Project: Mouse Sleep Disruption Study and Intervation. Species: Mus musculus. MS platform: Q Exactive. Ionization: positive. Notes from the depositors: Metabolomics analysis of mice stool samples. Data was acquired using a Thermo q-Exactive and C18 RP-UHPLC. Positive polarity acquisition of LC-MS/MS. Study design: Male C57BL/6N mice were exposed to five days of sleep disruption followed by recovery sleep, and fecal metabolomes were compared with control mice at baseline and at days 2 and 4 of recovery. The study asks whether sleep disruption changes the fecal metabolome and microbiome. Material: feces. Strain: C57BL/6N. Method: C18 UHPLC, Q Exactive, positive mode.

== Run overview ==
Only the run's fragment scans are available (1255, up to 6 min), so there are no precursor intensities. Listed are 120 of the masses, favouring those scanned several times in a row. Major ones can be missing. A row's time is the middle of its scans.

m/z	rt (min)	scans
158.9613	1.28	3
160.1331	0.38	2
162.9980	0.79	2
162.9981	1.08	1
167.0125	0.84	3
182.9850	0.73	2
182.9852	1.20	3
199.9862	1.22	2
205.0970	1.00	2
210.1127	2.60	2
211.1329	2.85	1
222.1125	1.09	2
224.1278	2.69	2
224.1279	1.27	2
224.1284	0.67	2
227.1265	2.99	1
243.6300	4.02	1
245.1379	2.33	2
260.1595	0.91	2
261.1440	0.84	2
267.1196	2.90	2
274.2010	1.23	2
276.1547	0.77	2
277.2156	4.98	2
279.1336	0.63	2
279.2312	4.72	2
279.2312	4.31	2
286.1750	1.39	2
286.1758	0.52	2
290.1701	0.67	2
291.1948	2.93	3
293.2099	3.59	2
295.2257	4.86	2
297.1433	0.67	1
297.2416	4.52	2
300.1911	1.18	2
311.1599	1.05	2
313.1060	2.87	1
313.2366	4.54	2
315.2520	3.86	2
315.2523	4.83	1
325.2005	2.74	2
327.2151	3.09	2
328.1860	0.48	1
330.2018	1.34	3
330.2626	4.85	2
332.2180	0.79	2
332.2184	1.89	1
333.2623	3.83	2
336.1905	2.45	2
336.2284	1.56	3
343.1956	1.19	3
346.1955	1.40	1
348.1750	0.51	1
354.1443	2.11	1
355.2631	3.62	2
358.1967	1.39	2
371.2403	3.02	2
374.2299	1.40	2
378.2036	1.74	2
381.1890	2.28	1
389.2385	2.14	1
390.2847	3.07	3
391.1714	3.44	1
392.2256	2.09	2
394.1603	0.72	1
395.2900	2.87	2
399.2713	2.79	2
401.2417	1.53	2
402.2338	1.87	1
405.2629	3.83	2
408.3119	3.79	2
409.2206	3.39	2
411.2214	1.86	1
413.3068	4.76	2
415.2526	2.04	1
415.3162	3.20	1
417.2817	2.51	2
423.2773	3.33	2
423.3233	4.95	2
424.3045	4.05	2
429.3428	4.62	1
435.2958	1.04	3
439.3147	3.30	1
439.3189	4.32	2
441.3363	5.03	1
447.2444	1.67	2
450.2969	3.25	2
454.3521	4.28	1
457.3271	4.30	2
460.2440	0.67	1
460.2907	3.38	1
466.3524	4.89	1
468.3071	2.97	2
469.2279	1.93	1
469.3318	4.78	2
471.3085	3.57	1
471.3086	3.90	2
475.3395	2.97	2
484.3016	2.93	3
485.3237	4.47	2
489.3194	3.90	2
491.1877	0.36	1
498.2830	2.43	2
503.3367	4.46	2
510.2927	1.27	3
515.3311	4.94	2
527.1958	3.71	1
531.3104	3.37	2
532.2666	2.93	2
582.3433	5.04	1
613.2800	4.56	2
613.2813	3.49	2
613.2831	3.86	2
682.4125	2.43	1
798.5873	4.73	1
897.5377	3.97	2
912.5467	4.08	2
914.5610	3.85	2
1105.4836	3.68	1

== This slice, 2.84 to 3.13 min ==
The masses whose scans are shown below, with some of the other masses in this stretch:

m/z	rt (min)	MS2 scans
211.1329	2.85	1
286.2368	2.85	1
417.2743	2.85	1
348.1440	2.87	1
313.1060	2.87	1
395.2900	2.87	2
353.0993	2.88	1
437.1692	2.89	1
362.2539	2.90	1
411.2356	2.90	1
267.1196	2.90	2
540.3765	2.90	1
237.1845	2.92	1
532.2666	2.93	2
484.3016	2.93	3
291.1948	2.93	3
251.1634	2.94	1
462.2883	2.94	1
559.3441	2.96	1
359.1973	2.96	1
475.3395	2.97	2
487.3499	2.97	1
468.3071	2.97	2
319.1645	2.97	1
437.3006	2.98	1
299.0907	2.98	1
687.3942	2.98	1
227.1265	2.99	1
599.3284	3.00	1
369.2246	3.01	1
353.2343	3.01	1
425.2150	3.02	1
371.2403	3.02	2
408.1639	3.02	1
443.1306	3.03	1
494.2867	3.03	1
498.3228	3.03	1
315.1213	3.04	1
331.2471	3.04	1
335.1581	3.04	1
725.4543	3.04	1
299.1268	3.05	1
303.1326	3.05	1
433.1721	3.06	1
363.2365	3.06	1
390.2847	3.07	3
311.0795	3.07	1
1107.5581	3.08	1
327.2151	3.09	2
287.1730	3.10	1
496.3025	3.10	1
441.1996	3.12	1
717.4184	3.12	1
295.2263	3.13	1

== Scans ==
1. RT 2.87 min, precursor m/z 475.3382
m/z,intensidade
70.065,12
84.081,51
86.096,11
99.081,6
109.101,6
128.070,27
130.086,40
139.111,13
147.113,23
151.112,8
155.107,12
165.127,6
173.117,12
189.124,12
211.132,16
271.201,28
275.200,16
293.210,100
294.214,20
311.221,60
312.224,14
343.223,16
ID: Best ion formula, uncertain: C24H47N2O7+. Confidence 0.59.
Peaks:
  m/z 70.065 C4H8N+
  m/z 84.081 C5H10N+
  m/z 86.096 C5H12N+
  m/z 99.081 C6H11O+
  m/z 109.101 C8H13+
  m/z 128.070 C6H10NO2+
  m/z 130.086 C6H12NO2+
  m/z 139.111 C9H15O+
  m/z 147.113 C6H15N2O2+
  m/z 151.112 C10H15O+
  m/z 155.107 C9H15O2+
  m/z 165.127 C11H17O+
  m/z 173.117 C9H17O3+
  m/z 189.124 C8H17N2O3+
  m/z 211.132 C12H19O3+
  m/z 271.201 C14H27N2O3+
  m/z 311.221 C18H31O4+
  m/z 343.223 C17H31N2O5+

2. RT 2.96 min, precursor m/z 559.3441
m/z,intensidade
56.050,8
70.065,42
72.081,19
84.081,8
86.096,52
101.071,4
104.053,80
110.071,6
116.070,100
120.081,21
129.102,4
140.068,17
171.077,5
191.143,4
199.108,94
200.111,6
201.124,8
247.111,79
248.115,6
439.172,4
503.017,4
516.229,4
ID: Low-mass fragments fit 120.081 C8H10N+, 116.070 C5H10NO2+, 86.096 C5H12N+, 84.081 C5H10N+, 72.081 C4H10N+, 70.065 C4H8N+, 56.050 C3H6N+.

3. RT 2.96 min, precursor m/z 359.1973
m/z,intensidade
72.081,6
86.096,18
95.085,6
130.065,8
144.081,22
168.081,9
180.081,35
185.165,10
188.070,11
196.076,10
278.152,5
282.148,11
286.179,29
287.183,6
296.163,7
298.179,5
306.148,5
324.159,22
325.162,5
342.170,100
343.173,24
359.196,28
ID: Ion C20H27N2O4+, likely [M+H]+ of C20H26N2O4; structure open. Confidence 0.80.
Structure candidates for C20H26N2O4 [M+H]+, most likely first:
  O=C(O)CCCCCCCC1NC(C(=O)O)Cc2c1[nH]c1ccccc21 (in silico) 0.17
  something else 0.83
Peaks:
  m/z 72.081 C4H10N+
  m/z 86.096 C5H12N+
  m/z 95.085 C7H11+
  m/z 130.065 C9H8N+
  m/z 144.081 C10H10N+
  m/z 168.081 C12H10N+
  m/z 180.081 C13H10N+
  m/z 185.165 C10H21N2O+
  m/z 188.070 C11H10NO2+
  m/z 196.076 C13H10NO+
  m/z 278.152 C19H20NO+
  m/z 282.148 C18H20NO2+ loss of C2H7NO2
  m/z 286.179 C18H24NO2+ loss of C2H3NO2
  m/z 296.163 C19H22NO2+ loss of CH5NO2
  m/z 298.179 C19H24NO2+ loss of CH3NO2
  m/z 306.148 C20H20NO2+ loss of 2 H2O + NH3
  m/z 324.159 C20H22NO3+ loss of H2O + NH3
  m/z 342.170 C20H24NO4+ loss of NH3
  m/z 359.196 C20H27N2O4+ precursor

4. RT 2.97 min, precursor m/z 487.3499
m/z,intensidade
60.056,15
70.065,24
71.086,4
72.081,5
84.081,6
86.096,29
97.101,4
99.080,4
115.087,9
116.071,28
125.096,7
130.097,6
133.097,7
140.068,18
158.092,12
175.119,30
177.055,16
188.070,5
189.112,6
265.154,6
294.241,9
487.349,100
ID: Best ion formula, uncertain: C27H48N2NaO4+. Confidence 0.86. Likely class: Steroids and steroid derivatives. This ion alone may not settle the call.
Peaks:
  m/z 70.065 C4H8N+
  m/z 71.086 C5H11+
  m/z 72.081 C4H10N+
  m/z 84.081 C5H10N+
  m/z 86.096 C5H12N+
  m/z 97.101 C7H13+
  m/z 99.080 C6H11O+
  m/z 115.087 C5H11N2O+
  m/z 116.071 C5H10NO2+
  m/z 125.096 C8H13O+
  m/z 133.097 C5H13N2O2+
  m/z 140.068 C5H11NNaO2+
  m/z 177.055 C10H9O3+
  m/z 188.070 C11H10NO2+
  m/z 189.112 C9H17O4+
  m/z 265.154 C14H21N2O3+
  m/z 487.349 C27H48N2NaO4+ precursor

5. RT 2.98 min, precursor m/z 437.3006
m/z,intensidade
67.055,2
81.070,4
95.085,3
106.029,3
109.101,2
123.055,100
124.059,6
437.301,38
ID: Tentative formulas, best first: C24H41N2O5+, score 0.78.

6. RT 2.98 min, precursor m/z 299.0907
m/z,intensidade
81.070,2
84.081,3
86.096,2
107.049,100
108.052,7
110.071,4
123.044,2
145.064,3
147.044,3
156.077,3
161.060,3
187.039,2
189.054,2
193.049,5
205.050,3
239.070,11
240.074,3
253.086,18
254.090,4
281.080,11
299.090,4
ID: Ion C17H15O5+, likely [M+H]+ of C17H14O5; structure open. Confidence 0.89.
Structure candidates for C17H14O5 [M+H]+, most likely first:
  O=C1C=C(c2ccc(O)cc2O)C(Cc2ccc(O)cc2)O1 0.50
  Eutypoid D, O=C1OCC(Cc2ccc(O)cc2)=C1c1cc(O)cc(O)c1 0.04
  O=C(O)C=C1c2ccc(O)cc2OC1Cc1ccc(O)cc1 0.04
  something else 0.42
Peaks:
  m/z 107.049 C7H7O+
  m/z 193.049 C10H9O4+
  m/z 239.070 C15H11O3+ loss of C2H4O2
  m/z 253.086 C16H13O3+ loss of CH2O2
  m/z 281.080 C17H13O4+ loss of H2O
  m/z 299.090 C17H15O5+ precursor

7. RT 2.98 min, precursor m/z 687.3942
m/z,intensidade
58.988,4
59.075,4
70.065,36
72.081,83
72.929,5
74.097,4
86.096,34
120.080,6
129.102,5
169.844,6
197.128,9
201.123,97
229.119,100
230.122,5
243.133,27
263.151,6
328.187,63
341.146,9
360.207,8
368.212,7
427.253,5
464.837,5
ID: Low-mass fragments fit 120.080 C8H10N+, 86.096 C5H12N+, 72.081 C4H10N+, 70.065 C4H8N+.

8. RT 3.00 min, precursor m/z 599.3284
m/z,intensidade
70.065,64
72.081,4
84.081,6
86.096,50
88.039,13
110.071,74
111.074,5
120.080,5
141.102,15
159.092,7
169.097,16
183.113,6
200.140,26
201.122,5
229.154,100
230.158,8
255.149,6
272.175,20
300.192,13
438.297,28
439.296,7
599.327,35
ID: Low-mass fragments fit 88.039 C3H6NO2+, 86.096 C5H12N+, 84.081 C5H10N+, 70.065 C4H8N+.

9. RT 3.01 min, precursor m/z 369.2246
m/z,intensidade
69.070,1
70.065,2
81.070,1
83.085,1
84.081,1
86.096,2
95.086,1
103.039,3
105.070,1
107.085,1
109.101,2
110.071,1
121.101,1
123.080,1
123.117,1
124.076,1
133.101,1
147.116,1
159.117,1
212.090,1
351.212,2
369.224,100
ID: Low-mass fragments fit 159.117 C12H15+, 147.116 C11H15+, 133.101 C10H13+, 123.117 C9H15+, 109.101 C8H13+, 107.085 C8H11+, 105.070 C8H9+, 103.039 C4H7O3+, 95.086 C7H11+, 86.096 C5H12N+, 84.081 C5H10N+, 83.085 C6H11+, 81.070 C6H9+, 70.065 C4H8N+, 69.070 C5H9+.

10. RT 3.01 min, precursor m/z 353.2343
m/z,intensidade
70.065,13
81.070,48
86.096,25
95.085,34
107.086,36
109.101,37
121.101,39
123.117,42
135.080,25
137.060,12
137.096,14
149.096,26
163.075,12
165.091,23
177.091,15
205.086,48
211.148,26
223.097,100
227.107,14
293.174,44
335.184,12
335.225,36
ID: Mass differences fit H2O to 335.225. Low-mass fragments fit 123.117 C9H15+, 109.101 C8H13+, 107.086 C8H11+, 95.085 C7H11+, 86.096 C5H12N+, 81.070 C6H9+, 70.065 C4H8N+.

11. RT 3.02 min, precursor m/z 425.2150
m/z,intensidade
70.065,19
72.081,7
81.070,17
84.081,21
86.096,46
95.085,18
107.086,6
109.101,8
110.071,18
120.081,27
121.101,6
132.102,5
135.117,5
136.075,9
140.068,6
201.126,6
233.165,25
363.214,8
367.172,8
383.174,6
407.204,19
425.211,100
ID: Best ion formula, uncertain: C18H29N6O6+. This spectrum alone may not be enough to confirm it. Confidence 0.57.
Structure candidates for C18H28N6O6 [M+H]+, most likely first:
  Ser-Arg-Tyr, NC(N)=NCCCC(NC(=O)C(N)CO)C(=O)NC(Cc1ccc(O)cc1)C(=O)O 0.22
  something else 0.78
Peaks:
  m/z 70.065 C4H8N+
  m/z 72.081 C4H10N+
  m/z 81.070 C6H9+
  m/z 84.081 C5H10N+
  m/z 86.096 C5H12N+
  m/z 95.085 C7H11+
  m/z 107.086 C8H11+
  m/z 109.101 C8H13+
  m/z 110.071 C5H8N3+
  m/z 120.081 C8H10N+
  m/z 132.102 C6H14NO2+
  m/z 135.117 C10H15+
  m/z 136.075 C8H10NO+
  m/z 201.126 C12H15N3+•
  m/z 233.165 C14H21N2O+
  m/z 363.214 C17H27N6O3+ loss of CH2O3
  m/z 367.172 C15H23N6O5+ loss of C3H6O
  m/z 407.204 C18H27N6O5+ loss of H2O
  m/z 425.211 C18H29N6O6+ precursor

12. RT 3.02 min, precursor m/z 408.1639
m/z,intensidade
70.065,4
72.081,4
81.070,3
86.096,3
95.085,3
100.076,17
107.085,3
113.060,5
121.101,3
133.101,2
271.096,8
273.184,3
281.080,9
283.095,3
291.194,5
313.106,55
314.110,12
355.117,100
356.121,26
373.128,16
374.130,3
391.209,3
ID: Ion C20H26NO8+, likely [M+NH4]+ of C20H22O8; structure open. Confidence 0.72.
Structure candidates for C20H22O8 [M+NH4]+, most likely first:
  COc1cc(CCC(=O)O)cc(-c2cc(CCC(=O)O)cc(OC)c2O)c1O 0.43
  COc1ccc(-c2c(C(=O)O)cc(OC)c(OC)c2OC)c(CCC(=O)O)c1 0.05
  something else 0.52
Peaks:
  m/z 113.060 C6H9O2+
  m/z 271.096 C16H15O4+
  m/z 281.080 C17H13O4+
  m/z 313.106 C18H17O5+
  m/z 355.117 C20H19O6+ loss of 2 H2O + NH3
  m/z 373.128 C20H21O7+ loss of H2O + NH3

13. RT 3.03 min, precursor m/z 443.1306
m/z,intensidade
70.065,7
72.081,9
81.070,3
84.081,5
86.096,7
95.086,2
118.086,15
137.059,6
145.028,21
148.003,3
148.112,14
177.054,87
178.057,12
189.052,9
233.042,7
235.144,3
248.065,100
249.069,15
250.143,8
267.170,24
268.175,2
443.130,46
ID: Ion C21H24NaO9+, likely [M+Na]+ of C21H24O9; structure open. Confidence 0.91. Likely class: Cinnamic acids and derivatives. This scan alone may not settle the call.
Peaks:
  m/z 137.059 C8H9O2+
  m/z 145.028 C9H5O2+
  m/z 177.054 C10H9O3+
  m/z 189.052 C9H10NaO3+
  m/z 233.042 C10H10NaO5+
  m/z 248.065 C11H13NaO5+•
  m/z 443.130 C21H24NaO9+ precursor

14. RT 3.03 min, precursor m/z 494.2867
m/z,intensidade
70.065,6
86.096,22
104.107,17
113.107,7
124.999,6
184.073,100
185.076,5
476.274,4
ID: Level 3: related to PC 16:0, with -CH4 (-16.0313 Da). Formula C23H44NO8P, [M+H]+. The scaffold is a hypothesis.
Peaks:
  m/z 70.065 C4H8N+
  m/z 86.096 C5H12N+
  m/z 104.107 C5H14NO+
  m/z 124.999 C2H6O4P+
  m/z 184.073 C5H15NO4P+
  m/z 476.274 C23H43NO7P+ loss of H2O

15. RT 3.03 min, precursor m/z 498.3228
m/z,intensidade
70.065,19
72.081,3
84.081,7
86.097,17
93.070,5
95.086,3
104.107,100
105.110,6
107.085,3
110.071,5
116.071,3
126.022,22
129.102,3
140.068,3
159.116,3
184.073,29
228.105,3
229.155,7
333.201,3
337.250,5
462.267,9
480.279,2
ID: Low-mass fragments fit 104.107 C5H14NO+, 93.070 C7H9+, 86.097 C5H12N+, 84.081 C5H10N+, 70.065 C4H8N+.

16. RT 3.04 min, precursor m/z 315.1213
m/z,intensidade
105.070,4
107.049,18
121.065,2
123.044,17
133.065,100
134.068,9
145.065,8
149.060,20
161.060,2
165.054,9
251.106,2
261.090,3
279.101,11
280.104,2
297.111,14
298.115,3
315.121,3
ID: Ion formula C18H19O5+; adduct and structure open. Confidence 1.00. Likely class: Furanoid lignans.
Peaks:
  m/z 107.049 C7H7O+
  m/z 123.044 C7H7O2+
  m/z 133.065 C9H9O+
  m/z 145.065 C10H9O+
  m/z 149.060 C9H9O2+
  m/z 165.054 C9H9O3+
  m/z 279.101 C18H15O3+ loss of 2 H2O
  m/z 297.111 C18H17O4+ loss of H2O
  m/z 315.121 C18H19O5+ precursor

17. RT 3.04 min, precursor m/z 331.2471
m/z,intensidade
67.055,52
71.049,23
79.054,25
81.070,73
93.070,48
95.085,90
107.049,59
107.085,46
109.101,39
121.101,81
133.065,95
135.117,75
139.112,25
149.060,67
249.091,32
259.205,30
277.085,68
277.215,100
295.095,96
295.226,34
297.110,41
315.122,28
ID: Best ion formula, uncertain: C18H35O5+. Confidence 0.50.
Peaks:
  m/z 67.055 C5H7+
  m/z 71.049 C4H7O+
  m/z 79.054 C6H7+
  m/z 81.070 C6H9+
  m/z 93.070 C7H9+
  m/z 95.085 C7H11+
  m/z 107.049 C7H7O+
  m/z 107.085 C8H11+
  m/z 109.101 C8H13+
  m/z 133.065 C9H9O+
  m/z 135.117 C10H15+
  m/z 139.112 C9H15O+
  m/z 149.060 C9H9O2+
  m/z 259.205 C18H27O+
  m/z 277.215 C18H29O2+ loss of 3 H2O
  m/z 295.226 C18H31O3+ loss of 2 H2O

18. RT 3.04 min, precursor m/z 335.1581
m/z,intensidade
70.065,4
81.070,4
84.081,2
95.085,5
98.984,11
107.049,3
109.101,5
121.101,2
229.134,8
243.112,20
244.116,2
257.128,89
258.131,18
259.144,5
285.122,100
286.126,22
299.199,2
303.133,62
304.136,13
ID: Best ion formula, uncertain: C17H23N2O5+. Confidence 0.67.
Peaks:
  m/z 70.065 C4H8N+
  m/z 81.070 C6H9+
  m/z 95.085 C7H11+
  m/z 109.101 C8H13+
  m/z 229.134 C14H17N2O+
  m/z 243.112 C14H15N2O2+ loss of C3H8O3
  m/z 257.128 C15H17N2O2+ loss of C2H6O3
  m/z 259.144 C15H19N2O2+ loss of C2H4O3
  m/z 285.122 C16H17N2O3+
  m/z 303.133 C16H19N2O4+ loss of CH4O

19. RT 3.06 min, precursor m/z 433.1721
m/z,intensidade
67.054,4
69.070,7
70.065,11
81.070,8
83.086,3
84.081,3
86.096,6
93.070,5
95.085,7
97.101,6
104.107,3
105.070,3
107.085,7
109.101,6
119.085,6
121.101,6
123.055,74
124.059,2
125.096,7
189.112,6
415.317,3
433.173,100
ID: [M+Na]+ of C23H26N2O5; best candidate, uncertain: COc1cc(C=CC(=O)NCCCCNC(=O)C=Cc2ccc(O)cc2)ccc1O. Confidence 0.63. Likely class: Cinnamic acids and derivatives. This ion alone may not settle the call.
Peaks:
  m/z 67.054 C5H7+
  m/z 69.070 C5H9+
  m/z 70.065 C4H8N+
  m/z 81.070 C6H9+
  m/z 84.081 C5H10N+
  m/z 86.096 C5H12N+
  m/z 93.070 C7H9+
  m/z 95.085 C7H11+
  m/z 97.101 C7H13+
  m/z 105.070 C8H9+
  m/z 107.085 C8H11+
  m/z 109.101 C8H13+
  m/z 119.085 C9H11+
  m/z 123.055 C6H7N2O+
  m/z 125.096 C8H13O+
  m/z 189.112 C9H17O4+
  m/z 433.173 C23H26N2NaO5+ precursor

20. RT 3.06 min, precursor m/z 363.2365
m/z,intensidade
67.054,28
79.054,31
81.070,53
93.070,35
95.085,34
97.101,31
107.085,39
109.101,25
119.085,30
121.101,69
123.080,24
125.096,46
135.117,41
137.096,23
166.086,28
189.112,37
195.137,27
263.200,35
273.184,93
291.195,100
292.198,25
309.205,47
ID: Ion C18H35O7+, likely [M+H]+ of C18H34O7; structure open. Confidence 0.95.
Peaks:
  m/z 67.054 C5H7+
  m/z 79.054 C6H7+
  m/z 81.070 C6H9+
  m/z 93.070 C7H9+
  m/z 95.085 C7H11+
  m/z 97.101 C7H13+
  m/z 107.085 C8H11+
  m/z 109.101 C8H13+
  m/z 119.085 C9H11+
  m/z 123.080 C8H11O+
  m/z 125.096 C8H13O+
  m/z 135.117 C10H15+
  m/z 137.096 C9H13O+
  m/z 189.112 C9H17O4+
  m/z 195.137 C12H19O2+
  m/z 263.200 C17H27O2+
  m/z 273.184 C18H25O2+
  m/z 291.195 C18H27O3+
  m/z 309.205 C18H29O4+ loss of 3 H2O

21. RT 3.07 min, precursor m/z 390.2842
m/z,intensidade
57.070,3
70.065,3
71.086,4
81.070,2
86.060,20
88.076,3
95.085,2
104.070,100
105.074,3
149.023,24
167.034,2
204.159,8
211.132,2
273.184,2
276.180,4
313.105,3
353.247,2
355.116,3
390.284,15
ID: Best ion formula, uncertain: C20H40NO6+. This spectrum alone may not be enough to confirm it. Confidence 0.60.
Peaks:
  m/z 149.023 C8H5O3+
  m/z 204.159 C10H22NO3+
  m/z 276.180 C13H26NO5+
  m/z 390.284 C20H40NO6+ precursor

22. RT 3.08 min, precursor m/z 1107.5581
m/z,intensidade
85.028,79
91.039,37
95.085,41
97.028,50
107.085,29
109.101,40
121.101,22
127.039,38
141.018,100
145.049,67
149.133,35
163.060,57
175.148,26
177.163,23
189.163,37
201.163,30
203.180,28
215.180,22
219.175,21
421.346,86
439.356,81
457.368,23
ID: [M+H]+ of C53H86O24; a weak lead is CC1(C)CC2C3=CCC4C5(C)CCC(OC6OC(C(=O)O)C(O)C(O)C6OC6OC(CO)C(O)C(O)C6OC6OC(CO)C(O)C(O)C6O)C(C)(CO)C5CCC4(C)C3(C)CCC2(C)C(OC2OCC(O)C(O)C2O)C1O or something close to it. Confidence 0.53. Likely class: Prenol lipids.
Peaks:
  m/z 85.028 C4H5O2+
  m/z 91.039 C3H7O3+
  m/z 95.085 C7H11+
  m/z 97.028 C5H5O2+
  m/z 107.085 C8H11+
  m/z 109.101 C8H13+
  m/z 127.039 C6H7O3+
  m/z 141.018 C6H5O4+
  m/z 145.049 C6H9O4+
  m/z 149.133 C11H17+
  m/z 163.060 C6H11O5+
  m/z 175.148 C13H19+
  m/z 177.163 C13H21+
  m/z 189.163 C14H21+
  m/z 201.163 C15H21+
  m/z 203.180 C15H23+
  m/z 215.180 C16H23+
  m/z 219.175 C15H23O+
  m/z 421.346 C30H45O+
  m/z 439.356 C30H47O2+
  m/z 457.368 C30H49O3+

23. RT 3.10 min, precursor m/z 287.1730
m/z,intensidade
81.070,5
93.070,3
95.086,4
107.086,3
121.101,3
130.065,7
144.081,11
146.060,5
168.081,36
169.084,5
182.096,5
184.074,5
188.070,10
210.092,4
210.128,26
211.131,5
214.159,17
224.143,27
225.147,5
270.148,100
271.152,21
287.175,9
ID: [M+H]+ of C17H22N2O2; best candidate, uncertain: CCCCCC1NC(C(=O)O)Cc2c1[nH]c1ccccc21. Confidence 0.70.
Structure candidates for C17H22N2O2 [M+H]+, most likely first:
  CCCCCC1NC(C(=O)O)Cc2c1[nH]c1ccccc21 0.70
  something else 0.30
Peaks:
  m/z 81.070 C6H9+
  m/z 130.065 C9H8N+
  m/z 144.081 C10H10N+
  m/z 146.060 C9H8NO+
  m/z 168.081 C12H10N+
  m/z 182.096 C13H12N+
  m/z 188.070 C11H10NO2+ loss of C6H13N
  m/z 210.128 C15H16N+ loss of C2H7NO2
  m/z 214.159 C15H20N+ loss of C2H3NO2
  m/z 224.143 C16H18N+ loss of CH5NO2
  m/z 270.148 C17H20NO2+ loss of NH3
  m/z 287.175 C17H23N2O2+ precursor

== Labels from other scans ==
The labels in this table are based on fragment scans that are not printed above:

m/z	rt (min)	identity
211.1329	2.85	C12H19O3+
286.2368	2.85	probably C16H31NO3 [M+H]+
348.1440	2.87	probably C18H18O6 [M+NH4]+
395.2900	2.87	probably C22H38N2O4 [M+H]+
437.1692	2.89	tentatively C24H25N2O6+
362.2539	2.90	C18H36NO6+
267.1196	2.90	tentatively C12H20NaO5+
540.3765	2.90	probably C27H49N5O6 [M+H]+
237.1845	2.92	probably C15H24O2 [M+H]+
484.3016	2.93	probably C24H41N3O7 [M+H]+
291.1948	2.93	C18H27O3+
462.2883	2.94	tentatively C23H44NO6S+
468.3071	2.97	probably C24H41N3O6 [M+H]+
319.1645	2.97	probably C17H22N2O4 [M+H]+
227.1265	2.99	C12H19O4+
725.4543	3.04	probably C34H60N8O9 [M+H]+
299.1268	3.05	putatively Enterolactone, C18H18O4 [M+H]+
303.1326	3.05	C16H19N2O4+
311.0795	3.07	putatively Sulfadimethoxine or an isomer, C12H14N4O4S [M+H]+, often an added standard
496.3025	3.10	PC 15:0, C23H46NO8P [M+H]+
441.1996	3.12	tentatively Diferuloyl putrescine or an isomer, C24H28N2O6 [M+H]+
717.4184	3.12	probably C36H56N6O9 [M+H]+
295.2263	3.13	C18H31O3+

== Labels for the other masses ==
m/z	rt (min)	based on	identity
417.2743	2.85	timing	probably [M+Na]+ of the molecule that gives 395.2900 (C22H38N2O4)
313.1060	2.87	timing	probably [M+H-H2O]+ of the molecule that gives 348.1440 (C18H18O6)
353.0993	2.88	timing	probably [M+Na]+ of the molecule that gives 348.1440 (C18H18O6)
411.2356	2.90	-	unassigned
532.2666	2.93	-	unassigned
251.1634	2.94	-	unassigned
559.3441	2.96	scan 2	unassigned
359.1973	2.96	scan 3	probably C20H26N2O4 [M+H]+
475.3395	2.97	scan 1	tentatively C24H47N2O7+
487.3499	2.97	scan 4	tentatively C27H48N2NaO4+
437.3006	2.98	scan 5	unassigned
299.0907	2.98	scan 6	probably C17H14O5 [M+H]+
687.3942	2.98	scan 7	unassigned
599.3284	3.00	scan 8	unassigned
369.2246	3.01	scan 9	unassigned
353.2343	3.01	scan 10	unassigned
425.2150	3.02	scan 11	tentatively C18H29N6O6+
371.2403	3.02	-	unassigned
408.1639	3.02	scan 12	probably C20H22O8 [M+NH4]+
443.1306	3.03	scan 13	probably C21H24O9 [M+Na]+
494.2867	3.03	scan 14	probably C23H44NO8P [M+H]+
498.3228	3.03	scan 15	unassigned
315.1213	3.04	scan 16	C18H19O5+
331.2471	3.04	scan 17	tentatively C18H35O5+
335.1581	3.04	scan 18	tentatively C17H23N2O5+
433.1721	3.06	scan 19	tentatively COc1cc(C=CC(=O)NCCCCNC(=O)C=Cc2ccc(O)cc2)ccc1O, C23H26N2O5 [M+Na]+
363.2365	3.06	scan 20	probably C18H34O7 [M+H]+
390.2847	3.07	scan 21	tentatively C20H40NO6+
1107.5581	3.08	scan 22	tentatively CC1(C)CC2C3=CCC4C5(C)CCC(OC6OC(C(=O)O)C(O)C(O)C6OC6OC(CO)C(O)C(O)C6OC6OC(CO)C(O)C(O)C6O)C(C)(CO)C5CCC4(C)C3(C)CCC2(C)C(OC2OCC(O)C(O)C2O)C1O or an isomer, C53H86O24 [M+H]+
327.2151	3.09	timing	probably [M+H-2H2O]+ of the molecule that gives 363.2365 (C18H34O7)
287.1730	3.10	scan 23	tentatively CCCCCC1NC(C(=O)O)Cc2c1[nH]c1ccccc21, C17H22N2O2 [M+H]+

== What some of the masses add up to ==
- At 2.87 min, 3 masses probably come from one molecule, C18H18O6: 348.1440 [M+NH4]+, 353.0993 [M+Na]+ and 313.1060 [M+H-H2O]+.
- At 2.87 min, 2 masses probably come from one molecule, C22H38N2O4: 395.2900 [M+H]+ and 417.2743 [M+Na]+.
- At 3.06 min, 2 masses probably come from one molecule, C18H34O7: 363.2365 [M+H]+ and 327.2151 [M+H-2H2O]+.